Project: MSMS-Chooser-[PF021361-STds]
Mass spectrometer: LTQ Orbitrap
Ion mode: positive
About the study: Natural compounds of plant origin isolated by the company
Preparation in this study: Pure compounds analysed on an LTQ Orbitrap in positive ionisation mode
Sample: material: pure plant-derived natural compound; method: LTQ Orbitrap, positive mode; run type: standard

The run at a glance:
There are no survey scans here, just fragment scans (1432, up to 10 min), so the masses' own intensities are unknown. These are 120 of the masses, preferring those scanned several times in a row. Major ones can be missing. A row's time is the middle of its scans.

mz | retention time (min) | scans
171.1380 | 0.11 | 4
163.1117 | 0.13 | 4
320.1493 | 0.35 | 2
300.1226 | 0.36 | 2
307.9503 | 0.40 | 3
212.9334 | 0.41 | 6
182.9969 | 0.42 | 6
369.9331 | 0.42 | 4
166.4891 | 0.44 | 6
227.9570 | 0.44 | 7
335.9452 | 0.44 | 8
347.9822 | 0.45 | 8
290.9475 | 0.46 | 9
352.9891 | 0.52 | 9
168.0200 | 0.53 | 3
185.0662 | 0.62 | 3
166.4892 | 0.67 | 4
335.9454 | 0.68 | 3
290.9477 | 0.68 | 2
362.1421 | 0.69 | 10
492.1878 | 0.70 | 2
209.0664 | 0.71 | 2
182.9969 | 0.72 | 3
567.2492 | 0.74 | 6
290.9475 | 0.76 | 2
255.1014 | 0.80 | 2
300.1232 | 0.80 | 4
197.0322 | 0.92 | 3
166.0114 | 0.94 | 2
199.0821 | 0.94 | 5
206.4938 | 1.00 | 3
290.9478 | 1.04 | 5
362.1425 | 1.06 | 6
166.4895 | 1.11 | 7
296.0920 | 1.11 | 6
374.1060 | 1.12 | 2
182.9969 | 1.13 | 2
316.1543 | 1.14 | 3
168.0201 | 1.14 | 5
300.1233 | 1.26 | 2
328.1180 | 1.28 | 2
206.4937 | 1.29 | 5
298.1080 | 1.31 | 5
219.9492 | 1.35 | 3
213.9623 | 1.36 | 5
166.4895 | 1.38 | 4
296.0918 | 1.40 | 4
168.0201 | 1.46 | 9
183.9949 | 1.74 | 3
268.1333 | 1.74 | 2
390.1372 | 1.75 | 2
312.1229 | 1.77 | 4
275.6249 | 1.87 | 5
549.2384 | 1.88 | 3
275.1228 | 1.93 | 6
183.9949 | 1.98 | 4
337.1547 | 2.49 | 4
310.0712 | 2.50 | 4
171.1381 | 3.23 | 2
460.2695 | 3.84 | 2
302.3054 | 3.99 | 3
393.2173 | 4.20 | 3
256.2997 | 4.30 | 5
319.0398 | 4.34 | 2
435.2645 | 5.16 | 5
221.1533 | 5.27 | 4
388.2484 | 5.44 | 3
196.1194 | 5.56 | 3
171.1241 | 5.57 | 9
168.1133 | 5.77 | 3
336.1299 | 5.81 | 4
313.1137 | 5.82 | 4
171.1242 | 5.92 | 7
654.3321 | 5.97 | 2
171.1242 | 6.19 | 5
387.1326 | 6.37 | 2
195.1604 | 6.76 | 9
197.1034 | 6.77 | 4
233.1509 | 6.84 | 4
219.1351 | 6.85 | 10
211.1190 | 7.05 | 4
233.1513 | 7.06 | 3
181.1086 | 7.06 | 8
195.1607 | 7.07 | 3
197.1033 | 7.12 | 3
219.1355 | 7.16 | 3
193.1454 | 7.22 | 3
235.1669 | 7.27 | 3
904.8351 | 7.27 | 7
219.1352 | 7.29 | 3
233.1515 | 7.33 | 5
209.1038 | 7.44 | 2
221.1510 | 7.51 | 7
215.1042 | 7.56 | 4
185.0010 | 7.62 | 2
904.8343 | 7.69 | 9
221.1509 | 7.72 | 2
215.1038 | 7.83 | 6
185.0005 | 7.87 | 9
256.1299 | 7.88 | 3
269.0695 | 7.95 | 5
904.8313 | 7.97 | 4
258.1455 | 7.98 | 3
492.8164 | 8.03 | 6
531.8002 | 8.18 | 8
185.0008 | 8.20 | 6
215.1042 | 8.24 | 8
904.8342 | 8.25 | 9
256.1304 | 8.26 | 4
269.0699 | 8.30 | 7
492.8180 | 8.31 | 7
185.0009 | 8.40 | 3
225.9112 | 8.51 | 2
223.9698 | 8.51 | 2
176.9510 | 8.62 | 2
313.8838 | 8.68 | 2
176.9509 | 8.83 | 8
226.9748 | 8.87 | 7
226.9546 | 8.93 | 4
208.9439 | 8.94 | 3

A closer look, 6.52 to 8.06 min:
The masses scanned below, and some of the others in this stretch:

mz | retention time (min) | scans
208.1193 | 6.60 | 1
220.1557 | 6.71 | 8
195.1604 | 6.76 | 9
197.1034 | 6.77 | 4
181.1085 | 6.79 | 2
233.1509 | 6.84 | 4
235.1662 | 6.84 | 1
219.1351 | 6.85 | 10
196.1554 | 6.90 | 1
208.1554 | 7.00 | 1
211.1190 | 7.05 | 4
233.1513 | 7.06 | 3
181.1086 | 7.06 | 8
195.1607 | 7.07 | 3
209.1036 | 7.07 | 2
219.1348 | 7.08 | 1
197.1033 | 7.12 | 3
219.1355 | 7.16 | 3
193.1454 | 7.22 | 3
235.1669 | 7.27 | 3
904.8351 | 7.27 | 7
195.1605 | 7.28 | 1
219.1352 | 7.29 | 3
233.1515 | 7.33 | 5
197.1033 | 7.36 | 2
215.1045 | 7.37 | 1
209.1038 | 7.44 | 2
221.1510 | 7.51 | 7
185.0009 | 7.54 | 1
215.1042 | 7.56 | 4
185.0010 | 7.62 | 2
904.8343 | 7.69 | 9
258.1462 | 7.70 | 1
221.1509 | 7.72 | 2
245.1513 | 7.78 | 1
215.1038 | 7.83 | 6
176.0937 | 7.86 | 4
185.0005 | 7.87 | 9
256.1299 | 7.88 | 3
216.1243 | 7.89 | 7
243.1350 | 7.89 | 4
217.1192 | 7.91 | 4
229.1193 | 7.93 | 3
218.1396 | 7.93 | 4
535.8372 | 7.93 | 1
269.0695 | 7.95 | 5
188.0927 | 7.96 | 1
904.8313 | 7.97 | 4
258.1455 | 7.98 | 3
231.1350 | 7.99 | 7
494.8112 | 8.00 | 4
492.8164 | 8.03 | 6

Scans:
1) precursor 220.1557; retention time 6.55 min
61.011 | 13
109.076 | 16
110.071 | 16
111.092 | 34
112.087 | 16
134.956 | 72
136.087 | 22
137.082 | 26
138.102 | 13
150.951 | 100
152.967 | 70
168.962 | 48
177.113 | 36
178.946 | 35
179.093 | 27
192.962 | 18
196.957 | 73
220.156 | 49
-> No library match. Formula: undetermined. Small ions: 111.092 C6H11N2+, 109.076 C6H9N2+.

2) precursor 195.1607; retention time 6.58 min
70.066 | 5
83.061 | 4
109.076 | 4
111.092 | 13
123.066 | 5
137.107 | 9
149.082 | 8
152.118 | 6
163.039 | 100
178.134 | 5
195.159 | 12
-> Ion formula probably C10H19N4+. Much of the strong signal is not assigned to this ion.

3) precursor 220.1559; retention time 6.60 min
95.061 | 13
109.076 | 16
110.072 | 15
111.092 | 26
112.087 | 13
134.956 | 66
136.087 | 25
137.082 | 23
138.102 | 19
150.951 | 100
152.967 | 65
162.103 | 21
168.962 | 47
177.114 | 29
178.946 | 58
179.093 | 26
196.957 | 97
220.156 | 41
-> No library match. Formula: undetermined. Small ions: 109.076 C6H9N2+, 95.061 C5H7N2+.

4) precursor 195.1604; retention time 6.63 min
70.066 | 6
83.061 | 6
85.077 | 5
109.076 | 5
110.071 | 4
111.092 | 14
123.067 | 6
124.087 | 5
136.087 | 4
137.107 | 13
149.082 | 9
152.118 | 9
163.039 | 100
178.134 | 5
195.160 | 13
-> Ion formula probably C10H19N4+. Much of the strong signal is not assigned to this ion.

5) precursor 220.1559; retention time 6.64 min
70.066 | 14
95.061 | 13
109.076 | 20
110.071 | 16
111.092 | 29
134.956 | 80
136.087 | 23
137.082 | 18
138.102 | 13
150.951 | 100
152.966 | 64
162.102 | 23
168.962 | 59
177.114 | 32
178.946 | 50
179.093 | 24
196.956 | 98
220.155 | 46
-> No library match. Formula: undetermined. Small ions: 109.076 C6H9N2+, 95.061 C5H7N2+, 70.066 C4H8N+.

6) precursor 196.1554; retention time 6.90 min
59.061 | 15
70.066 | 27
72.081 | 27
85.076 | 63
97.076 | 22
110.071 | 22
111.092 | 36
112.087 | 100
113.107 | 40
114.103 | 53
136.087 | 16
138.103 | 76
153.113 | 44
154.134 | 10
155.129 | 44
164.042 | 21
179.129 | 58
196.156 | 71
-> Composition C9H18N5+; not identified further. Confidence 0.98.
Assigned peaks:
m/z 59.061 C2H7N2+ (loss of C7H11N3)
m/z 70.066 C4H8N+ (loss of C5H10N4)
m/z 72.081 C4H10N+ (loss of C5H8N4)
m/z 85.076 C4H9N2+ (loss of C5H9N3)
m/z 97.076 C5H9N2+ (loss of C4H9N3)
m/z 110.071 C5H8N3+ (loss of C4H10N2)
m/z 111.092 C6H11N2+ (loss of C3H7N3)
m/z 112.087 C5H10N3+ (loss of C4H8N2)
m/z 113.107 C6H13N2+ (loss of C3H5N3)
m/z 114.103 C5H12N3+ (loss of C4H6N2)
m/z 136.087 C7H10N3+ (loss of C2H8N2)
m/z 138.103 C7H12N3+ (loss of C2H6N2)
m/z 153.113 C7H13N4+ (loss of C2H5N)
m/z 154.134 C8H16N3+ (loss of CH2N2)
m/z 155.129 C7H15N4+ (loss of C2H3N)
m/z 179.129 C9H15N4+ (loss of NH3)
m/z 196.156 C9H18N5+ (precursor)

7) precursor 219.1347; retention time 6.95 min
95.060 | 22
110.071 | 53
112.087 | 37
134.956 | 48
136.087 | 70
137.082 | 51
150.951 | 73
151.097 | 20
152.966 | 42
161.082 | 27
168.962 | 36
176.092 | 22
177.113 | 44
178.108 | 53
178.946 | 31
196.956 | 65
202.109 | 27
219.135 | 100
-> Ion formula probably C10H15N6+. Confidence 0.56.
Assigned peaks:
m/z 95.060 C5H7N2+ (loss of C5H8N4)
m/z 110.071 C5H8N3+ (loss of C5H7N3)
m/z 112.087 C5H10N3+ (loss of C5H5N3)
m/z 136.087 C7H10N3+ (loss of C3H5N3)
m/z 137.082 C6H9N4+ (loss of C4H6N2)
m/z 151.097 C7H11N4+ (loss of C3H4N2)
m/z 161.082 C8H9N4+ (loss of C2H6N2)
m/z 178.108 C8H12N5+ (loss of C2H3N)
m/z 202.109 C10H12N5+ (loss of NH3)
m/z 219.135 C10H15N6+ (precursor)

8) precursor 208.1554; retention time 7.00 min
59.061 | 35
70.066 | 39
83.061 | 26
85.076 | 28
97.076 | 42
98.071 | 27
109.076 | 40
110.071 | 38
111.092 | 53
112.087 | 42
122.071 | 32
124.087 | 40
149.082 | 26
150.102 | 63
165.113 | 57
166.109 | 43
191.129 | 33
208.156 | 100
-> Composition C10H18N5+; not identified further. Confidence 0.93.
Assigned peaks:
m/z 59.061 C2H7N2+ (loss of C8H11N3)
m/z 70.066 C4H8N+ (loss of C6H10N4)
m/z 83.061 C4H7N2+ (loss of C6H11N3)
m/z 85.076 C4H9N2+ (loss of C6H9N3)
m/z 97.076 C5H9N2+ (loss of C5H9N3)
m/z 98.071 C4H8N3+ (loss of C6H10N2)
m/z 109.076 C6H9N2+ (loss of C4H9N3)
m/z 110.071 C5H8N3+ (loss of C5H10N2)
m/z 111.092 C6H11N2+ (loss of C4H7N3)
m/z 112.087 C5H10N3+ (loss of C5H8N2)
m/z 122.071 C6H8N3+ (loss of C4H10N2)
m/z 124.087 C6H10N3+ (loss of C4H8N2)
m/z 149.082 C7H9N4+ (loss of C3H9N)
m/z 150.102 C8H12N3+ (loss of C2H6N2)
m/z 165.113 C8H13N4+ (loss of C2H5N)
m/z 166.109 C7H12N5+ (loss of C3H6)
m/z 191.129 C10H15N4+ (loss of NH3)
m/z 208.156 C10H18N5+ (precursor)

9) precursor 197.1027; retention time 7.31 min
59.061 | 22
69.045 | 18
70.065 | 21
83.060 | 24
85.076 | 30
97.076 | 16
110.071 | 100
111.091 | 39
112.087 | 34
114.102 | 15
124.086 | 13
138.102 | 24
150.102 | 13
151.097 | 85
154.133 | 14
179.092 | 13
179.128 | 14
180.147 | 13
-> Composition C8H13N4O2+; not identified further. Confidence 0.96.
Assigned peaks:
m/z 59.061 C2H7N2+ (loss of C6H6N2O2)
m/z 69.045 C3H5N2+ (loss of C5H8N2O2)
m/z 70.065 C4H8N+ (loss of C4H5N3O2)
m/z 83.060 C4H7N2+ (loss of C4H6N2O2)
m/z 85.076 C4H9N2+ (loss of C4H4N2O2)
m/z 97.076 C5H9N2+ (loss of C3H4N2O2)
m/z 110.071 C5H8N3+ (loss of C3H5NO2)
m/z 111.091 C6H11N2+ (loss of C2H2N2O2)
m/z 112.087 C5H10N3+ (loss of C3H3NO2)
m/z 114.102 C5H12N3+ (loss of C3HNO2)
m/z 124.086 C6H10N3+ (loss of C2H3NO2)
m/z 138.102 C7H12N3+ (loss of CHNO2)
m/z 151.097 C7H11N4+ (loss of CH2O2)
m/z 179.092 C8H11N4O+ (loss of H2O)

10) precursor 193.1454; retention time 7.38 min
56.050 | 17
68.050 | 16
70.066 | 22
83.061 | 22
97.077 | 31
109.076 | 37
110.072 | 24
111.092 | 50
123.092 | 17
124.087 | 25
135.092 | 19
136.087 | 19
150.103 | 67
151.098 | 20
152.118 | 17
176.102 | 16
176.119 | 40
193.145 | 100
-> Ion formula probably C10H17N4+. Confidence 0.81.
Assigned peaks:
m/z 56.050 C3H6N+ (loss of C7H11N3)
m/z 68.050 C4H6N+ (loss of C6H11N3)
m/z 70.066 C4H8N+ (loss of C6H9N3)
m/z 83.061 C4H7N2+ (loss of C6H10N2)
m/z 97.077 C5H9N2+ (loss of C5H8N2)
m/z 109.076 C6H9N2+ (loss of C4H8N2)
m/z 110.072 C5H8N3+ (loss of C5H9N)
m/z 111.092 C6H11N2+ (loss of C4H6N2)
m/z 123.092 C7H11N2+ (loss of C3H6N2)
m/z 124.087 C6H10N3+ (loss of C4H7N)
m/z 135.092 C8H11N2+ (loss of C2H6N2)
m/z 136.087 C7H10N3+ (loss of C3H7N)
m/z 150.103 C8H12N3+ (loss of C2H5N)
m/z 151.098 C7H11N4+ (loss of C3H6)
m/z 152.118 C8H14N3+ (loss of C2H3N)
m/z 176.119 C10H14N3+ (loss of NH3)
m/z 193.145 C10H17N4+ (precursor)

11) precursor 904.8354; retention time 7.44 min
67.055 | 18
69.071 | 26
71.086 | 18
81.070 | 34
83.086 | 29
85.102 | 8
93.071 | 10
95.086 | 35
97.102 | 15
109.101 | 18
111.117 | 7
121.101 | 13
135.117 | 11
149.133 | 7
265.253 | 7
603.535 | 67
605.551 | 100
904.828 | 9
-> Level 3: TG 54:2 | C57H106O6 | [M+NH4]+.
Assigned peaks:
m/z 67.055 C5H7+
m/z 69.071 C5H9+
m/z 71.086 C5H11+
m/z 81.070 C6H9+
m/z 83.086 C6H11+
m/z 85.102 C6H13+
m/z 93.071 C7H9+
m/z 95.086 C7H11+
m/z 97.102 C7H13+
m/z 109.101 C8H13+
m/z 111.117 C8H15+
m/z 121.101 C9H13+
m/z 135.117 C10H15+
m/z 149.133 C11H17+
m/z 265.253 C18H33O+
m/z 603.535 C39H71O4+
m/z 605.551 C39H73O4+
m/z 904.828 C57H110NO6+ (precursor)

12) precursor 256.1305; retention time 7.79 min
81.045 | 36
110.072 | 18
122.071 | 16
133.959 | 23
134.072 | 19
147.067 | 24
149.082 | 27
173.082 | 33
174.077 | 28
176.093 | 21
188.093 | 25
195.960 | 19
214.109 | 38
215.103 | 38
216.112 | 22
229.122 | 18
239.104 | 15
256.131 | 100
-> Composition C12H14N7+; not identified further. Another ion of the same compound would help confirm this. Confidence 0.97.
Assigned peaks:
m/z 81.045 C4H5N2+ (loss of C8H9N5)
m/z 110.072 C5H8N3+ (loss of C7H6N4)
m/z 122.071 C6H8N3+ (loss of C6H6N4)
m/z 134.072 C7H8N3+ (loss of C5H6N4)
m/z 147.067 C7H7N4+ (loss of C5H7N3)
m/z 149.082 C7H9N4+ (loss of C5H5N3)
m/z 173.082 C9H9N4+ (loss of C3H5N3)
m/z 174.077 C8H8N5+ (loss of C4H6N2)
m/z 176.093 C8H10N5+ (loss of C4H4N2)
m/z 188.093 C9H10N5+ (loss of C3H4N2)
m/z 214.109 C11H12N5+ (loss of CH2N2)
m/z 215.103 C10H11N6+ (loss of C2H3N)
m/z 239.104 C12H11N6+ (loss of NH3)
m/z 256.131 C12H14N7+ (precursor)

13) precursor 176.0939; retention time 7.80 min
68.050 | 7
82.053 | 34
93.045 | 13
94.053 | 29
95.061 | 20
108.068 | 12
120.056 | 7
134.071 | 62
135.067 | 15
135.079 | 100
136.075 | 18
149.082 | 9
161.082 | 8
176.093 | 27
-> Composition C8H10N5+; not identified further. Confidence 0.99.
Assigned peaks:
m/z 68.050 C4H6N+ (loss of C4H4N4)
m/z 93.045 C5H5N2+ (loss of C3H5N3)
m/z 95.061 C5H7N2+ (loss of C3H3N3)
m/z 120.056 C6H6N3+ (loss of C2H4N2)
m/z 134.071 C7H8N3+ (loss of CH2N2)
m/z 135.067 C6H7N4+ (loss of C2H3N)
m/z 149.082 C7H9N4+ (loss of HCN)
m/z 176.093 C8H10N5+ (precursor)

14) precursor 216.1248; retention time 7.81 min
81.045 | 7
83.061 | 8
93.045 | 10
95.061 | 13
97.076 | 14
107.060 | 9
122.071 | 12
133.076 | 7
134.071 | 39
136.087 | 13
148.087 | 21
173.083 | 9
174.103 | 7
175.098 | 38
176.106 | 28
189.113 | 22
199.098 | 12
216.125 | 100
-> Composition C11H14N5+; not identified further. Confidence 1.00.
Assigned peaks:
m/z 81.045 C4H5N2+ (loss of C7H9N3)
m/z 83.061 C4H7N2+ (loss of C7H7N3)
m/z 93.045 C5H5N2+ (loss of C6H9N3)
m/z 95.061 C5H7N2+ (loss of C6H7N3)
m/z 97.076 C5H9N2+ (loss of C6H5N3)
m/z 107.060 C6H7N2+ (loss of C5H7N3)
m/z 122.071 C6H8N3+ (loss of C5H6N2)
m/z 133.076 C8H9N2+ (loss of C3H5N3)
m/z 134.071 C7H8N3+ (loss of C4H6N2)
m/z 136.087 C7H10N3+ (loss of C4H4N2)
m/z 148.087 C8H10N3+ (loss of C3H4N2)
m/z 173.083 C9H9N4+ (loss of C2H5N)
m/z 174.103 C10H12N3+ (loss of CH2N2)
m/z 175.098 C9H11N4+ (loss of C2H3N)
m/z 189.113 C10H13N4+ (loss of HCN)
m/z 199.098 C11H11N4+ (loss of NH3)
m/z 216.125 C11H14N5+ (precursor)

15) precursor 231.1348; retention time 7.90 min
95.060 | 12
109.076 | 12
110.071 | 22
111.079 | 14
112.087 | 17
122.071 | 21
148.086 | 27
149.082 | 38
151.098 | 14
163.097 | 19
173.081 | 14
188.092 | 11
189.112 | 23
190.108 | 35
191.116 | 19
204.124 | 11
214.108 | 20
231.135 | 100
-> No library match. Formula: undetermined. Losses from the precursor: NH3 to 214.108, HCN to 204.124.

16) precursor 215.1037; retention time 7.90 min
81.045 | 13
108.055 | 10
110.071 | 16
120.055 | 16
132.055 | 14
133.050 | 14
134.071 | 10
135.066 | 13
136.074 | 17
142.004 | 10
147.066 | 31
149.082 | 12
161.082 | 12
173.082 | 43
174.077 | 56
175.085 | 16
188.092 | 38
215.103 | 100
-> Composition C10H11N6+; not identified further. This scan alone may not settle the call. Confidence 0.97.
Assigned peaks:
m/z 81.045 C4H5N2+ (loss of C6H6N4)
m/z 108.055 C5H6N3+ (loss of C5H5N3)
m/z 110.071 C5H8N3+ (loss of C5H3N3)
m/z 120.055 C6H6N3+ (loss of C4H5N3)
m/z 132.055 C7H6N3+ (loss of C3H5N3)
m/z 133.050 C6H5N4+ (loss of C4H6N2)
m/z 134.071 C7H8N3+ (loss of C3H3N3)
m/z 135.066 C6H7N4+ (loss of C4H4N2)
m/z 147.066 C7H7N4+ (loss of C3H4N2)
m/z 149.082 C7H9N4+ (loss of C3H2N2)
m/z 161.082 C8H9N4+ (loss of C2H2N2)
m/z 173.082 C9H9N4+ (loss of CH2N2)
m/z 174.077 C8H8N5+ (loss of C2H3N)
m/z 188.092 C9H10N5+ (loss of HCN)
m/z 215.103 C10H11N6+ (precursor)

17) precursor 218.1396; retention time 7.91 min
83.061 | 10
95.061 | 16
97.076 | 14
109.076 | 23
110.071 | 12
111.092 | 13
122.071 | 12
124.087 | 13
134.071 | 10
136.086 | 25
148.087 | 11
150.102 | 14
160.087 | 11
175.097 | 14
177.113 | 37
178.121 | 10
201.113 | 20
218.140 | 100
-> Ion formula probably C11H16N5+. This scan alone may not settle the call. Confidence 0.81.
Assigned peaks:
m/z 83.061 C4H7N2+ (loss of C7H9N3)
m/z 95.061 C5H7N2+ (loss of C6H9N3)
m/z 97.076 C5H9N2+ (loss of C6H7N3)
m/z 109.076 C6H9N2+ (loss of C5H7N3)
m/z 110.071 C5H8N3+ (loss of C6H8N2)
m/z 111.092 C6H11N2+ (loss of C5H5N3)
m/z 122.071 C6H8N3+ (loss of C5H8N2)
m/z 124.087 C6H10N3+ (loss of C5H6N2)
m/z 134.071 C7H8N3+ (loss of C4H8N2)
m/z 136.086 C7H10N3+ (loss of C4H6N2)
m/z 148.087 C8H10N3+ (loss of C3H6N2)
m/z 150.102 C8H12N3+ (loss of C3H4N2)
m/z 160.087 C9H10N3+ (loss of C2H6N2)
m/z 175.097 C9H11N4+ (loss of C2H5N)
m/z 201.113 C11H13N4+ (loss of NH3)
m/z 218.140 C11H16N5+ (precursor)

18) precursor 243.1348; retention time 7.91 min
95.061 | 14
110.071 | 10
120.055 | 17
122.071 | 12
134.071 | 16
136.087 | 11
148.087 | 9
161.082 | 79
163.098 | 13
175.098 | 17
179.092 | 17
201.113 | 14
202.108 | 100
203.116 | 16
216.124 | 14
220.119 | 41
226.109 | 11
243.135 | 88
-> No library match. Formula: undetermined. Losses from the precursor: NH3 to 226.109, HCN to 216.124. Small ions: 95.061 C5H7N2+.

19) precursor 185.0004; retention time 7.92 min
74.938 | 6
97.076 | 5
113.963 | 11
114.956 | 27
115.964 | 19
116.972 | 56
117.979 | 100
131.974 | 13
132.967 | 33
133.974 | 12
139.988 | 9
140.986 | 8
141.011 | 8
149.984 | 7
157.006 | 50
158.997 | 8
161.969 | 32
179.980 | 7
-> Likely inorganic or metal-containing ion. Confidence 0.80.

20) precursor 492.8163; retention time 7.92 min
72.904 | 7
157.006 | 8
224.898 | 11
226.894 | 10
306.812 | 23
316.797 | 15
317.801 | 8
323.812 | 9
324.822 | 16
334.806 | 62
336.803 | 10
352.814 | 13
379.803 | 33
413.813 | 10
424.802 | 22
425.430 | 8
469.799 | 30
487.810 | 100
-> Likely inorganic or metal-containing ion. Confidence 0.80.

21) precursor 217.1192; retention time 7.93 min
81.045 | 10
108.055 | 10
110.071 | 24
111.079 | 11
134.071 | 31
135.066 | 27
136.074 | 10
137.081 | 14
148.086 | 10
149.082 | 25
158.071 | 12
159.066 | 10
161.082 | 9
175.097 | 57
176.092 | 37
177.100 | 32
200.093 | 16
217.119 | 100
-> Ion formula probably C10H13N6+. Confidence 0.74.
Assigned peaks:
m/z 81.045 C4H5N2+ (loss of C6H8N4)
m/z 108.055 C5H6N3+ (loss of C5H7N3)
m/z 110.071 C5H8N3+ (loss of C5H5N3)
m/z 134.071 C7H8N3+ (loss of C3H5N3)
m/z 135.066 C6H7N4+ (loss of C4H6N2)
m/z 137.081 C6H9N4+ (loss of C4H4N2)
m/z 148.086 C8H10N3+ (loss of C2H3N3)
m/z 149.082 C7H9N4+ (loss of C3H4N2)
m/z 158.071 C9H8N3+ (loss of CH5N3)
m/z 159.066 C8H7N4+ (loss of C2H6N2)
m/z 161.082 C8H9N4+ (loss of C2H4N2)
m/z 175.097 C9H11N4+ (loss of CH2N2)
m/z 176.092 C8H10N5+ (loss of C2H3N)
m/z 200.093 C10H10N5+ (loss of NH3)
m/z 217.119 C10H13N6+ (precursor)

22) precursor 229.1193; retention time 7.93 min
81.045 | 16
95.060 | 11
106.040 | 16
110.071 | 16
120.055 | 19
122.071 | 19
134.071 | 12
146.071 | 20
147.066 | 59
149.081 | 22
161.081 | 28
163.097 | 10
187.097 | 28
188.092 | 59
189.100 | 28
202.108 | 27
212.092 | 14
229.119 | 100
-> Ion formula probably C11H13N6+. Confidence 0.57.
Assigned peaks:
m/z 81.045 C4H5N2+ (loss of C7H8N4)
m/z 95.060 C5H7N2+ (loss of C6H6N4)
m/z 106.040 C5H4N3+ (loss of C6H9N3)
m/z 110.071 C5H8N3+ (loss of C6H5N3)
m/z 120.055 C6H6N3+ (loss of C5H7N3)
m/z 122.071 C6H8N3+ (loss of C5H5N3)
m/z 134.071 C7H8N3+ (loss of C4H5N3)
m/z 146.071 C8H8N3+ (loss of C3H5N3)
m/z 147.066 C7H7N4+ (loss of C4H6N2)
m/z 149.081 C7H9N4+ (loss of C4H4N2)
m/z 161.081 C8H9N4+ (loss of C3H4N2)
m/z 163.097 C8H11N4+ (loss of C3H2N2)
m/z 187.097 C10H11N4+ (loss of CH2N2)
m/z 188.092 C9H10N5+ (loss of C2H3N)
m/z 202.108 C10H12N5+ (loss of HCN)
m/z 212.092 C11H10N5+ (loss of NH3)
m/z 229.119 C11H13N6+ (precursor)

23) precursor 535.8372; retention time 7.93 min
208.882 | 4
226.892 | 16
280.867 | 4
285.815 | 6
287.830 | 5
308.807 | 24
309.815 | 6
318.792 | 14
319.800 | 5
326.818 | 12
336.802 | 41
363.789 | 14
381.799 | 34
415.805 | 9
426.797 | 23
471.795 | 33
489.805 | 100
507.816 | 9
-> Likely inorganic or metal-containing ion. Confidence 0.80.

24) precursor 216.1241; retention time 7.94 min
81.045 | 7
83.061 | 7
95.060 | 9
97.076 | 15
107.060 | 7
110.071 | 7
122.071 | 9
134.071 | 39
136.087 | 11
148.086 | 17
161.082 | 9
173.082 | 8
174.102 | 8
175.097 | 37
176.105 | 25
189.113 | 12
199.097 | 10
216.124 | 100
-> Composition C11H14N5+; not identified further. Confidence 1.00.
Assigned peaks:
m/z 81.045 C4H5N2+ (loss of C7H9N3)
m/z 83.061 C4H7N2+ (loss of C7H7N3)
m/z 95.060 C5H7N2+ (loss of C6H7N3)
m/z 97.076 C5H9N2+ (loss of C6H5N3)
m/z 107.060 C6H7N2+ (loss of C5H7N3)
m/z 110.071 C5H8N3+ (loss of C6H6N2)
m/z 122.071 C6H8N3+ (loss of C5H6N2)
m/z 134.071 C7H8N3+ (loss of C4H6N2)
m/z 136.087 C7H10N3+ (loss of C4H4N2)
m/z 148.086 C8H10N3+ (loss of C3H4N2)
m/z 161.082 C8H9N4+ (loss of C3H5N)
m/z 173.082 C9H9N4+ (loss of C2H5N)
m/z 174.102 C10H12N3+ (loss of CH2N2)
m/z 175.097 C9H11N4+ (loss of C2H3N)
m/z 189.113 C10H13N4+ (loss of HCN)
m/z 199.097 C11H11N4+ (loss of NH3)
m/z 216.124 C11H14N5+ (precursor)

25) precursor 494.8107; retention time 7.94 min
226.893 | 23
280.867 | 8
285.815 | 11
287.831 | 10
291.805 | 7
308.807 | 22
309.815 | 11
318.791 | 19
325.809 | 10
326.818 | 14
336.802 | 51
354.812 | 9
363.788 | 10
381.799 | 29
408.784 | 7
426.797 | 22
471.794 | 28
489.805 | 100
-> Likely inorganic or metal-containing ion. Confidence 0.80.

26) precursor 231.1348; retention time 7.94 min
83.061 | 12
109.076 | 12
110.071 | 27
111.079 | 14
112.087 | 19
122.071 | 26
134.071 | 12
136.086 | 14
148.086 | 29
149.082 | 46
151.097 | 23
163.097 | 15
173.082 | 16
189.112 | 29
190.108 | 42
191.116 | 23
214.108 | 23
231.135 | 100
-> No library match. Ranked ion formulas (unconfirmed): C10H19N2O4+ 0.71; C11H15N6+ 0.22. If right, neutral C10H18N2O4, [M+H]+. Under C10H19N2O4+: peaks explained: 214.108 C10H16NO4+, 190.108 C8H16NO4+, 189.112 C9H17O4+, 173.082 C8H13O4+, 163.097 C7H15O4+, 151.097 C6H15O4+, 149.082 C6H13O4+, 109.076 C6H9N2+, 83.061 C4H7N2+. Losses from the precursor: NH3 to 214.108.

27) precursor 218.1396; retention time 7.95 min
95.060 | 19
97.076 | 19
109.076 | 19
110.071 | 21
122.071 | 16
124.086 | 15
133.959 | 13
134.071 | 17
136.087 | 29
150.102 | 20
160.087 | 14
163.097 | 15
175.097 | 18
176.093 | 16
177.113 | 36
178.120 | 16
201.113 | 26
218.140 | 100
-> Ion formula probably C11H16N5+. This scan alone may not settle the call. Confidence 0.80.
Assigned peaks:
m/z 95.060 C5H7N2+ (loss of C6H9N3)
m/z 97.076 C5H9N2+ (loss of C6H7N3)
m/z 109.076 C6H9N2+ (loss of C5H7N3)
m/z 110.071 C5H8N3+ (loss of C6H8N2)
m/z 122.071 C6H8N3+ (loss of C5H8N2)
m/z 124.086 C6H10N3+ (loss of C5H6N2)
m/z 134.071 C7H8N3+ (loss of C4H8N2)
m/z 136.087 C7H10N3+ (loss of C4H6N2)
m/z 150.102 C8H12N3+ (loss of C3H4N2)
m/z 160.087 C9H10N3+ (loss of C2H6N2)
m/z 163.097 C8H11N4+ (loss of C3H5N)
m/z 175.097 C9H11N4+ (loss of C2H5N)
m/z 176.093 C8H10N5+ (loss of C3H6)
m/z 201.113 C11H13N4+ (loss of NH3)
m/z 218.140 C11H16N5+ (precursor)

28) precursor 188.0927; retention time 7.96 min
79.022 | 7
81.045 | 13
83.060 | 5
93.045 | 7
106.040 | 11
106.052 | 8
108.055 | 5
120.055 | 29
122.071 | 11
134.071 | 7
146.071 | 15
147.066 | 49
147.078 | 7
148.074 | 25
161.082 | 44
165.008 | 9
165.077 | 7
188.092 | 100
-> Composition C9H10N5+; not identified further. Confidence 0.98.
Assigned peaks:
m/z 81.045 C4H5N2+ (loss of C5H5N3)
m/z 83.060 C4H7N2+ (loss of C5H3N3)
m/z 93.045 C5H5N2+ (loss of C4H5N3)
m/z 106.040 C5H4N3+ (loss of C4H6N2)
m/z 108.055 C5H6N3+ (loss of C4H4N2)
m/z 120.055 C6H6N3+ (loss of C3H4N2)
m/z 122.071 C6H8N3+ (loss of C3H2N2)
m/z 134.071 C7H8N3+ (loss of C2H2N2)
m/z 146.071 C8H8N3+ (loss of CH2N2)
m/z 147.066 C7H7N4+ (loss of C2H3N)
m/z 161.082 C8H9N4+ (loss of HCN)
m/z 188.092 C9H10N5+ (precursor)

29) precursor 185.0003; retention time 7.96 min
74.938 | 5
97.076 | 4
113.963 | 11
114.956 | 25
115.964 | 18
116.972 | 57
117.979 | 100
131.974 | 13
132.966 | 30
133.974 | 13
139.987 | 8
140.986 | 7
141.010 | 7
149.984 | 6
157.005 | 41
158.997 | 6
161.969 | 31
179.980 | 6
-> Likely inorganic or metal-containing ion. Confidence 0.80.

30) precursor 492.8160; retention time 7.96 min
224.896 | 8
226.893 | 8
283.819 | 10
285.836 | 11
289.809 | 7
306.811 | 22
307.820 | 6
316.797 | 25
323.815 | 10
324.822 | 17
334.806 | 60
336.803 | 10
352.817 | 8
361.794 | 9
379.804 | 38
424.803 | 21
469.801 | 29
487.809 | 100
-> Likely inorganic or metal-containing ion. Confidence 0.80.

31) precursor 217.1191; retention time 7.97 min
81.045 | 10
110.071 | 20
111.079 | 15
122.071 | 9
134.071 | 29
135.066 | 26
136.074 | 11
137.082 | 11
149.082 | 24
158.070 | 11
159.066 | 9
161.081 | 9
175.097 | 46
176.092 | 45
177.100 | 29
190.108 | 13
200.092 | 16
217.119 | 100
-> Ion formula probably C10H13N6+. Confidence 0.74.
Assigned peaks:
m/z 81.045 C4H5N2+ (loss of C6H8N4)
m/z 110.071 C5H8N3+ (loss of C5H5N3)
m/z 122.071 C6H8N3+ (loss of C4H5N3)
m/z 134.071 C7H8N3+ (loss of C3H5N3)
m/z 135.066 C6H7N4+ (loss of C4H6N2)
m/z 137.082 C6H9N4+ (loss of C4H4N2)
m/z 149.082 C7H9N4+ (loss of C3H4N2)
m/z 158.070 C9H8N3+ (loss of CH5N3)
m/z 159.066 C8H7N4+ (loss of C2H6N2)
m/z 161.081 C8H9N4+ (loss of C2H4N2)
m/z 175.097 C9H11N4+ (loss of CH2N2)
m/z 176.092 C8H10N5+ (loss of C2H3N)
m/z 190.108 C9H12N5+ (loss of HCN)
m/z 200.092 C10H10N5+ (loss of NH3)
m/z 217.119 C10H13N6+ (precursor)

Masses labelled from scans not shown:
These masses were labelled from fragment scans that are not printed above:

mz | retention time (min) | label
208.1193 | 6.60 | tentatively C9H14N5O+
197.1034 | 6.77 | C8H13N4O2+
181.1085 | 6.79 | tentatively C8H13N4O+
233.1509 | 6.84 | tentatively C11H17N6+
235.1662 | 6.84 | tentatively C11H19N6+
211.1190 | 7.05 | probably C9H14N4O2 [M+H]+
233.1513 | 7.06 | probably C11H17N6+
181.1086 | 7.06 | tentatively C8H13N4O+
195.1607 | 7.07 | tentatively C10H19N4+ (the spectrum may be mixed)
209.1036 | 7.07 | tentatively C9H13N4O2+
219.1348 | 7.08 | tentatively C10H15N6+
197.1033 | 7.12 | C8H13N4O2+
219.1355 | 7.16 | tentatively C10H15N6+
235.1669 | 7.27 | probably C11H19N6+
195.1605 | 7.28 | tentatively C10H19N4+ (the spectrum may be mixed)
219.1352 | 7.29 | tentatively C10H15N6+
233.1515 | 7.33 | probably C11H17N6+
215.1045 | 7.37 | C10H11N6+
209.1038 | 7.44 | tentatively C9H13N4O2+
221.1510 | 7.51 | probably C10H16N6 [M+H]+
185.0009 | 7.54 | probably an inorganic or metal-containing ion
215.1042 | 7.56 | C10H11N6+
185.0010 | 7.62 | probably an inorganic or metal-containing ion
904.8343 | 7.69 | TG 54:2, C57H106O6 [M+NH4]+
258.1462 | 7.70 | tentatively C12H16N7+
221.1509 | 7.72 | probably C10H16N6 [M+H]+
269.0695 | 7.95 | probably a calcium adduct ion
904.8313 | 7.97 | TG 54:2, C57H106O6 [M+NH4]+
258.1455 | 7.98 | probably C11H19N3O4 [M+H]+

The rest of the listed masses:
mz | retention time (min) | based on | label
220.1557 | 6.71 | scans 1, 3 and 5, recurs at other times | unassigned (perhaps background, or a peak's tail)
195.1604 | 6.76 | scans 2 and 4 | tentatively C10H19N4+ (the spectrum may be mixed)
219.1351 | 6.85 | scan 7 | tentatively C10H15N6+
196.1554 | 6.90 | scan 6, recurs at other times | C9H18N5+ (perhaps background, or a peak's tail)
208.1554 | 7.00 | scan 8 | C10H18N5+
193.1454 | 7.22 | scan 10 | tentatively C10H17N4+
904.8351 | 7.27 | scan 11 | TG 54:2, C57H106O6 [M+NH4]+
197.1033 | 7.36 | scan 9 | C8H13N4O2+
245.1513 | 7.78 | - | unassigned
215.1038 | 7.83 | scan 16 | probably C10H11N6+
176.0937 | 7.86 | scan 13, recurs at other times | C8H10N5+ (perhaps background, or a peak's tail)
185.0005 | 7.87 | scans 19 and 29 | probably an inorganic or metal-containing ion
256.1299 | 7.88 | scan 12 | probably C12H14N7+
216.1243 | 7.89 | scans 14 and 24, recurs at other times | C11H14N5+ (perhaps background, or a peak's tail)
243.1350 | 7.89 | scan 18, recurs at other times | unassigned (perhaps background, or a peak's tail)
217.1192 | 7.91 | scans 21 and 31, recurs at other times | tentatively C10H13N6+ (perhaps background, or a peak's tail)
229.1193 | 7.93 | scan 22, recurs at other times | tentatively C11H13N6+ (perhaps background, or a peak's tail)
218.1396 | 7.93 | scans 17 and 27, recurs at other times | tentatively C11H16N5+ (perhaps background, or a peak's tail)
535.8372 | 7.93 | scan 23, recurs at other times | probably an inorganic or metal-containing ion (perhaps background, or a peak's tail)
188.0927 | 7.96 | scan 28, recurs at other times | C9H10N5+ (perhaps background, or a peak's tail)
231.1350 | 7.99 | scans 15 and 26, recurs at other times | unassigned (perhaps background, or a peak's tail)
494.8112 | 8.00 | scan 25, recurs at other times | probably an inorganic or metal-containing ion (perhaps background, or a peak's tail)
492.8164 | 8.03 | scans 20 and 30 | probably an inorganic or metal-containing ion